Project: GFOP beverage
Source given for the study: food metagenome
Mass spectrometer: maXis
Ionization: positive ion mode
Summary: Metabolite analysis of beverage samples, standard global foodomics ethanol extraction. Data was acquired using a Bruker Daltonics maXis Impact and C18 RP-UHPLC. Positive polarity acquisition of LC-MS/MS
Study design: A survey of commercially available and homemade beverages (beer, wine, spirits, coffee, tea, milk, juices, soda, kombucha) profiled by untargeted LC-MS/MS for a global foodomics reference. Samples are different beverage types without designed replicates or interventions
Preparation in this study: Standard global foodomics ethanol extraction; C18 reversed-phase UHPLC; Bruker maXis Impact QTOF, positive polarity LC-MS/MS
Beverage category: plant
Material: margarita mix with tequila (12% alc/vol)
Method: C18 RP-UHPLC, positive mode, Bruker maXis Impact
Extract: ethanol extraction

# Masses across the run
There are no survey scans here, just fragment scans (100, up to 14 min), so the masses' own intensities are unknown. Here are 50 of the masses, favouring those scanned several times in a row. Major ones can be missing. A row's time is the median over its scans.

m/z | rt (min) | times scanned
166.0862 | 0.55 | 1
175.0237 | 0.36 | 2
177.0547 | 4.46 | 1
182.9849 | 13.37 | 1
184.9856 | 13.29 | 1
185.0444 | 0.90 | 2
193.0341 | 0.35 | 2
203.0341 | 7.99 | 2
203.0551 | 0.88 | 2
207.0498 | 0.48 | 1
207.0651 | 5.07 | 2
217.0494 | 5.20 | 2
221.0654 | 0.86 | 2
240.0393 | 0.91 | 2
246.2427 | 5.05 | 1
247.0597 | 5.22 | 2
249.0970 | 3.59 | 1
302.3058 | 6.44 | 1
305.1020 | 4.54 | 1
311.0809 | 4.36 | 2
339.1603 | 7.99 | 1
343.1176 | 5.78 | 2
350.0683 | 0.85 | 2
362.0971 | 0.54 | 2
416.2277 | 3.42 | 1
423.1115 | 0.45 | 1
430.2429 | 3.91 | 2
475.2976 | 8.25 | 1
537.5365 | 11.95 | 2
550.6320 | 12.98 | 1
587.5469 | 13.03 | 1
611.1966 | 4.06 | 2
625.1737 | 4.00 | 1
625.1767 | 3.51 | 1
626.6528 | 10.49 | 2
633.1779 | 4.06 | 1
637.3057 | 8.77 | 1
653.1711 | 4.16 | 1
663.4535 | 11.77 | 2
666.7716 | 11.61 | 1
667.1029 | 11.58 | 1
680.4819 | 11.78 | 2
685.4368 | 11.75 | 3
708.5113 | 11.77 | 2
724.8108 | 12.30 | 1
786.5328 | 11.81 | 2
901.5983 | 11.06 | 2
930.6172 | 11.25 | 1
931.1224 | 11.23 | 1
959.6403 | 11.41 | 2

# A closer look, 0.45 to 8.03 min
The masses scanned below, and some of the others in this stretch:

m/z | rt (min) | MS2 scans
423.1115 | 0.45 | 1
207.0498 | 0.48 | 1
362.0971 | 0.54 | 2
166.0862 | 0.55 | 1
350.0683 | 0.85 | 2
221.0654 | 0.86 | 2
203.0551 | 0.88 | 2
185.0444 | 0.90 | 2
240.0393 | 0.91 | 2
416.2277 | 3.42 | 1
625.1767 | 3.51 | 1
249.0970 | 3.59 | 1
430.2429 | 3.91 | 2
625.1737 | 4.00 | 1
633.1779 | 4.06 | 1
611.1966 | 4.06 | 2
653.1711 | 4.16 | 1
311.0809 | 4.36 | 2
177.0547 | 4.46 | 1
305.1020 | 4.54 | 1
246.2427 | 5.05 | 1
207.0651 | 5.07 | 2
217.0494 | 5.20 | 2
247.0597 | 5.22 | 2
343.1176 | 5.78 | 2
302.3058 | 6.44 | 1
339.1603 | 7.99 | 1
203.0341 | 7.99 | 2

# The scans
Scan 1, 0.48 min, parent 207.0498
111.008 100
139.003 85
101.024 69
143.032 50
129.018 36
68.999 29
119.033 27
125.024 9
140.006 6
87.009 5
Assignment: Likely formula C7H10O7 ([M+H]+, ion C7H11O7+). Estimated probability 1.00. Class: Carboxylic acids and derivatives.
Chance of each structure for C7H10O7 [M+H]+:
  2-hydroxy-2-(2-methoxy-2-oxoethyl)butanedioic acid, COC(=O)CC(O)(CC(=O)O)C(=O)O (37%)
  3-Hydroxy-3-(methoxycarbonyl)pentanedioic acid, COC(=O)C(O)(CC(=O)O)CC(=O)O (6%)
  none of these (57%)
Assigned peaks:
  87.009 = C3H3O3+
  101.024 = C4H5O3+
  111.008 = C5H3O3+
  119.033 = C4H7O4+ loss of C3H4O3
  125.024 = C6H5O3+
  129.018 = C5H5O4+ loss of C2H6O3

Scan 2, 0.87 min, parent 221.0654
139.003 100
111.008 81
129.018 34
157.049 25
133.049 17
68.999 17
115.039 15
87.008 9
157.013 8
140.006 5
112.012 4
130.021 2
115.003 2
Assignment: Likely formula C8H12O7 ([M+H]+, ion C8H13O7+). Estimated probability 1.00. Class: Carboxylic acids and derivatives.
Chance of each structure for C8H12O7 [M+H]+:
  2-(2-ethoxy-2-oxoethyl)-2-hydroxybutanedioic acid, CCOC(=O)CC(O)(CC(=O)O)C(=O)O (40%)
  Citronensauredimethylester, COC(=O)CC(O)(CC(=O)OC)C(=O)O (4%)
  3-ethoxycarbonyl-3-hydroxypentanedioic acid, CCOC(=O)C(O)(CC(=O)O)CC(=O)O (3%)
  none of these (53%)
Assigned peaks:
  87.008 = C3H3O3+
  111.008 = C5H3O3+
  115.039 = C5H7O3+
  129.018 = C5H5O4+ loss of C3H8O3
  133.049 = C5H9O4+ loss of C3H4O3
  157.013 = C6H5O5+
  157.049 = C7H9O4+ loss of CH2O2 + H2O

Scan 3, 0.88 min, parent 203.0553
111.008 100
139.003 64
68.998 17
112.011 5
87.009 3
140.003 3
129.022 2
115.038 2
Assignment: Comes out with scan 2, and together they fit one molecule, C8H12O7, as [M+H]+ there and [M+H-H2O]+ here. So this ion is probably C8H11O6+.
Assigned peaks:
  111.008 = C5H3O3+ loss of C3H8O3

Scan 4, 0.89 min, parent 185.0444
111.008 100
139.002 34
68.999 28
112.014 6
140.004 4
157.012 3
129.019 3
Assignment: Comes out with scan 2, and together they fit one molecule, C8H12O7, as [M+H]+ there and [M+H-2H2O]+ here. The ion is then C8H9O5+.
Assigned peaks:
  111.008 = C5H3O3+ loss of C3H6O2

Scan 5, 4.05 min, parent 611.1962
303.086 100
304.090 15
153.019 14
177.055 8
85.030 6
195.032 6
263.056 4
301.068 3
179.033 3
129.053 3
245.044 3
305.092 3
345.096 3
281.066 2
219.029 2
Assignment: Likely Hesperidin, COc1ccc(C2CC(=O)c3c(O)cc(OC4OC(COC5OC(C)C(O)C(O)C5O)C(O)C(O)C4O)cc3O2)cc1O or a close isomer (C28H34O15, [M+H]+). Another ion of the same compound would help confirm this. Estimated probability 0.74.
Assigned peaks:
  177.055 = C10H9O3+
  303.086 = C16H15O6+

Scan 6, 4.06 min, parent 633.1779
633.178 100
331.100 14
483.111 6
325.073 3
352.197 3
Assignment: Comes out with scan 5, and together they fit one molecule, C28H34O15, as [M+H]+ there and [M+Na]+ here. [M+Na]+ of C28H34O15: Hesperidin, COc1ccc(C2CC(=O)c3c(O)cc(OC4OC(COC5OC(C)C(O)C(O)C5O)C(O)C(O)C4O)cc3O2)cc1O, or an isomer much like it. Estimated probability 0.92. Class: Flavonoids.
Chance of each structure for C28H34O15 [M+Na]+:
  Hesperidin, COc1ccc(C2CC(=O)c3c(O)cc(OC4OC(COC5OC(C)C(O)C(O)C5O)C(O)C(O)C4O)cc3O2)cc1O (32%)
  COc1ccc(C2CC(=O)c3c(O)cc(O)cc3O2)cc1OC1OC(COC2OC(C)C(O)C(O)C2O)C(O)C(O)C1O (10%)
  COc1ccc(C2CC(=O)c3cc(OC4OC(COC5OC(C)C(O)C(O)C5O)C(O)C(O)C4O)cc(O)c3O2)cc1O (9%)
  Clematin, COc1cc(C2CC(=O)c3c(O)cc(OC4OC(COC5OC(C)C(O)C(O)C5O)C(O)C(O)C4O)cc3O2)ccc1O (7%)
  Neohesperidin, COc1ccc(C2CC(=O)c3c(O)cc(OC4OC(CO)C(O)C(O)C4OC4OC(C)C(O)C(O)C4O)cc3O2)cc1O (6%)
  none of these (36%)
Assigned peaks:
  331.100 = C12H20NaO9+
  483.111 = C19H24NaO13+
  633.178 = precursor

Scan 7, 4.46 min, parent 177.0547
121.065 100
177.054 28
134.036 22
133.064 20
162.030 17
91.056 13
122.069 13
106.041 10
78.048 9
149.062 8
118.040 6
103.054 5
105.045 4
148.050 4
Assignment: herniarin, C10H8O3, [M+H]+, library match (level 2). SMILES COc1ccc2ccc(=O)oc2c1. Belongs to Coumarins and derivatives.
Assigned peaks:
  103.054 = C8H7+ loss of C2H2O3
  121.065 = C8H9O+ loss of C2O2
  134.036 = C8H6O2+•
  177.054 = precursor

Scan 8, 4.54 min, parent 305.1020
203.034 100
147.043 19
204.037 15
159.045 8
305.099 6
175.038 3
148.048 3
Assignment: Oxypeucedanin, C16H16O6, [M+H]+, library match (level 2). SMILES CC(C)(O)C(O)COc1c2ccoc2cc2oc(=O)ccc12 Regioisomers cannot be ruled out by MS2. Class: Phenylpropanoids and polyketides / Coumarins and derivatives.
Assigned peaks:
  159.045 = C10H7O2+
  175.038 = C10H7O3+
  203.034 = C11H7O4+ (piece *Oc1c2ccoc2cc2oc(=O)ccc12)
  305.099 = precursor

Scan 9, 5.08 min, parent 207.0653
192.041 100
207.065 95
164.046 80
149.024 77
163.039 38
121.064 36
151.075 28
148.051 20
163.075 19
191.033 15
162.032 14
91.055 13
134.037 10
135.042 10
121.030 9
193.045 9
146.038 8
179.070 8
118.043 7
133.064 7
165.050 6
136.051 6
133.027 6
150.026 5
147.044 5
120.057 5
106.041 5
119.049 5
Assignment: [M+H]+ of Citropten (C11H10O4); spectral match. c12ccc(=O)oc1cc(OC)cc2OC.
Assigned peaks:
  119.049 = C8H7O+ loss of C3H4O3
  121.064 = C8H9O+ loss of C3H2O3
  134.037 = C8H6O2+•
  147.044 = C9H7O2+ loss of C2H4O2
  149.024 = C8H5O3+ loss of C3H6O
  151.075 = C9H11O2+ loss of C2O2
  162.032 = C9H6O3+•
  163.039 = C9H7O3+ loss of C2H4O
  163.075 = C10H11O2+ loss of CO2
  164.046 = C9H8O3+•
  179.070 = C10H11O3+ loss of CO
  191.033 = C10H7O4+ loss of CH4
  192.041 = C10H8O4+•
  207.065 = precursor

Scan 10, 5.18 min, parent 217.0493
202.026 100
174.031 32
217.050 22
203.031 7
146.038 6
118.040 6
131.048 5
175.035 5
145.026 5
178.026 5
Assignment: [M+H]+, C12H8O4, COc1c2ccoc2cc2oc(=O)ccc12, Bergapten [level 2] Ambiguous: methoxsalen (COc1c2occc2cc2ccc(=O)oc12) fits too. Class: Phenylpropanoids and polyketides / Coumarins and derivatives.
Assigned peaks:
  174.031 = C10H6O3+•
  202.026 = C11H6O4+•
  217.050 = precursor

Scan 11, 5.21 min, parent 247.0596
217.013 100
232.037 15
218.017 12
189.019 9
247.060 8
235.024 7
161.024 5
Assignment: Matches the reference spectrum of Isopimpinellin. Formula C13H10O5, ion [M+H]+, structure COc1c2ccoc2c(OC)c2oc(=O)ccc12. No standard was run, so an isomer is possible.
Assigned peaks:
  161.024 = C9H5O3+ loss of C4H6O2
  232.037 = C12H8O5+•
  247.060 = precursor

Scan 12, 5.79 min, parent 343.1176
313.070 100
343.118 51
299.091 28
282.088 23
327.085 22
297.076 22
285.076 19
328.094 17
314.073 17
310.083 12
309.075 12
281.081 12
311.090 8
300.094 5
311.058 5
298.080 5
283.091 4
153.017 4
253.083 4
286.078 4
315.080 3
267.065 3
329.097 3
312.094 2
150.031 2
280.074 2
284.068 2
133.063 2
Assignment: Neutral formula C19H18O6 ([M+H]+); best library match Scutellarein tetramethyl ether, SMILES COc1ccc(-c2cc(=O)c3c(OC)c(OC)c(OC)cc3o2)cc1.
Assigned peaks:
  153.017 = C7H5O4+
  267.065 = C16H11O4+ loss of C3H8O2
  281.081 = C17H13O4+ loss of C2H6O2
  285.076 = C16H13O5+ loss of C3H6O
  297.076 = C17H13O5+ loss of C2H6O
  299.091 = C17H15O5+ loss of C2H4O
  309.075 = C18H13O5+
  310.083 = C18H14O5+•
  313.070 = C17H13O6+ loss of C2H6
  327.085 = C18H15O6+ loss of CH4
  328.094 = C18H16O6+•
  343.118 = precursor

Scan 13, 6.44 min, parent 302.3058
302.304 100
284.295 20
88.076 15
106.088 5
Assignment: The ion is C18H40NO2+. Estimated probability 1.00.
Assigned peaks:
  284.295 = C18H38NO+ loss of H2O
  302.304 = precursor

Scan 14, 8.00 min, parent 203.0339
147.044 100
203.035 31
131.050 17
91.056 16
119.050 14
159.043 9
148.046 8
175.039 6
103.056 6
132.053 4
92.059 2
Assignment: The ion is C11H7O4+. Estimated probability 1.00. Class: Coumarins and derivatives.
Assigned peaks:
  119.050 = C8H7O+ loss of C3O3
  131.050 = C9H7O+ loss of C2O3
  147.044 = C9H7O2+ loss of C2O2
  175.039 = C10H7O3+ loss of CO
  203.035 = precursor

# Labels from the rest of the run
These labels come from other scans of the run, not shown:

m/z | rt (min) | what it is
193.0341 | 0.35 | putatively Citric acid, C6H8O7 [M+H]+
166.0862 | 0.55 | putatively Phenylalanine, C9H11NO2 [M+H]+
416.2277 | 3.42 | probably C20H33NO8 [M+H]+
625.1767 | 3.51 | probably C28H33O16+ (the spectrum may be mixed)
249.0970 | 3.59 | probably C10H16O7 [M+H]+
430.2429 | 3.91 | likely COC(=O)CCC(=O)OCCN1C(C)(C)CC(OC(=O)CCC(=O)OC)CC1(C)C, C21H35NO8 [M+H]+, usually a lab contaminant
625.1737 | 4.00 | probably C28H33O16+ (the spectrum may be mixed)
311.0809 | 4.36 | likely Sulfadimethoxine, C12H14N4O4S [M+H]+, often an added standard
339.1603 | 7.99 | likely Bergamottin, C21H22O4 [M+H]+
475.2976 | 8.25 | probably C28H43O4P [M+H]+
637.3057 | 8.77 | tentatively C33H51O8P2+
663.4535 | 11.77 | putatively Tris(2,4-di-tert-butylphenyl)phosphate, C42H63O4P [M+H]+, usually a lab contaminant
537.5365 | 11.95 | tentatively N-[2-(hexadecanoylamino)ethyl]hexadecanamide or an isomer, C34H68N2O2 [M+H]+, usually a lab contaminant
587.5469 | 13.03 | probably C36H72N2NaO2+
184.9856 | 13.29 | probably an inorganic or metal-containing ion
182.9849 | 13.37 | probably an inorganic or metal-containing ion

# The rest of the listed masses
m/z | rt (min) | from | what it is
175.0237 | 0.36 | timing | probably [M+H-H2O]+ of the molecule that gives 193.0341 (putatively Citric acid)
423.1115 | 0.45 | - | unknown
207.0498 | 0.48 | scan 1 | probably C7H10O7 [M+H]+
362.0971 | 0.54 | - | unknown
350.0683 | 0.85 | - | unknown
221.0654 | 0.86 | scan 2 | probably C8H12O7 [M+H]+
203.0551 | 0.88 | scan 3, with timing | probably [M+H-H2O]+ of the molecule that gives 221.0654 (C8H12O7)
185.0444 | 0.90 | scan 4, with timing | probably [M+H-2H2O]+ of the molecule that gives 221.0654 (C8H12O7)
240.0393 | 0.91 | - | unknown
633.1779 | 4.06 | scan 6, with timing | probably [M+Na]+ of the molecule that gives 611.1966 (likely Hesperidin or an isomer)
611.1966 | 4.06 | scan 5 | likely Hesperidin or an isomer, C28H34O15 [M+H]+
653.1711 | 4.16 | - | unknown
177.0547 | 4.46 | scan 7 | putatively herniarin, C10H8O3 [M+H]+
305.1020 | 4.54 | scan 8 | putatively Oxypeucedanin, C16H16O6 [M+H]+
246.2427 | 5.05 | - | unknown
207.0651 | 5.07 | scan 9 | putatively Citropten, C11H10O4 [M+H]+
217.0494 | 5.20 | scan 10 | putatively Bergapten or an isomer, C12H8O4 [M+H]+
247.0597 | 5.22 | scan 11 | putatively Isopimpinellin, C13H10O5 [M+H]+
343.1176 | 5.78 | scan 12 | putatively Scutellarein tetramethyl ether, C19H18O6 [M+H]+
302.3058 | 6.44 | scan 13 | C18H40NO2+
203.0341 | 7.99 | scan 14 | C11H7O4+
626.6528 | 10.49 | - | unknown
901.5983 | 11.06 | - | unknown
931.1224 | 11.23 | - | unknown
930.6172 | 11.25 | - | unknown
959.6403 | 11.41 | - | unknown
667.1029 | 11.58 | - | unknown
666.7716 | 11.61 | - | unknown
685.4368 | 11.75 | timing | probably [M+Na]+ of the molecule that gives 663.4535 (putatively Tris(2,4-di-tert-butylphenyl)phosphate), usually a lab contaminant
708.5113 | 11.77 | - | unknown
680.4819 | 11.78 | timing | probably [M+NH4]+ of the molecule that gives 663.4535 (putatively Tris(2,4-di-tert-butylphenyl)phosphate), usually a lab contaminant
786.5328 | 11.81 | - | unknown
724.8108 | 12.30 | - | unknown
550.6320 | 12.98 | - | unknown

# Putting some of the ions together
- At 0.35 min, 2 masses probably come from one molecule, putatively Citric acid (C6H8O7): 193.0341 [M+H]+ and 175.0237 [M+H-H2O]+.
- At 0.86 min, 3 masses probably come from one molecule, C8H12O7: 221.0654 [M+H]+, 203.0551 [M+H-H2O]+ and 185.0444 [M+H-2H2O]+.
- At 4.06 min, 2 masses probably come from one molecule, likely Hesperidin or an isomer (C28H34O15): 611.1966 [M+H]+ and 633.1779 [M+Na]+.
- At 11.77 min, 3 masses probably come from one molecule, putatively Tris(2,4-di-tert-butylphenyl)phosphate (C42H63O4P), usually a lab contaminant: 663.4535 [M+H]+, 685.4368 [M+Na]+ and 680.4819 [M+NH4]+.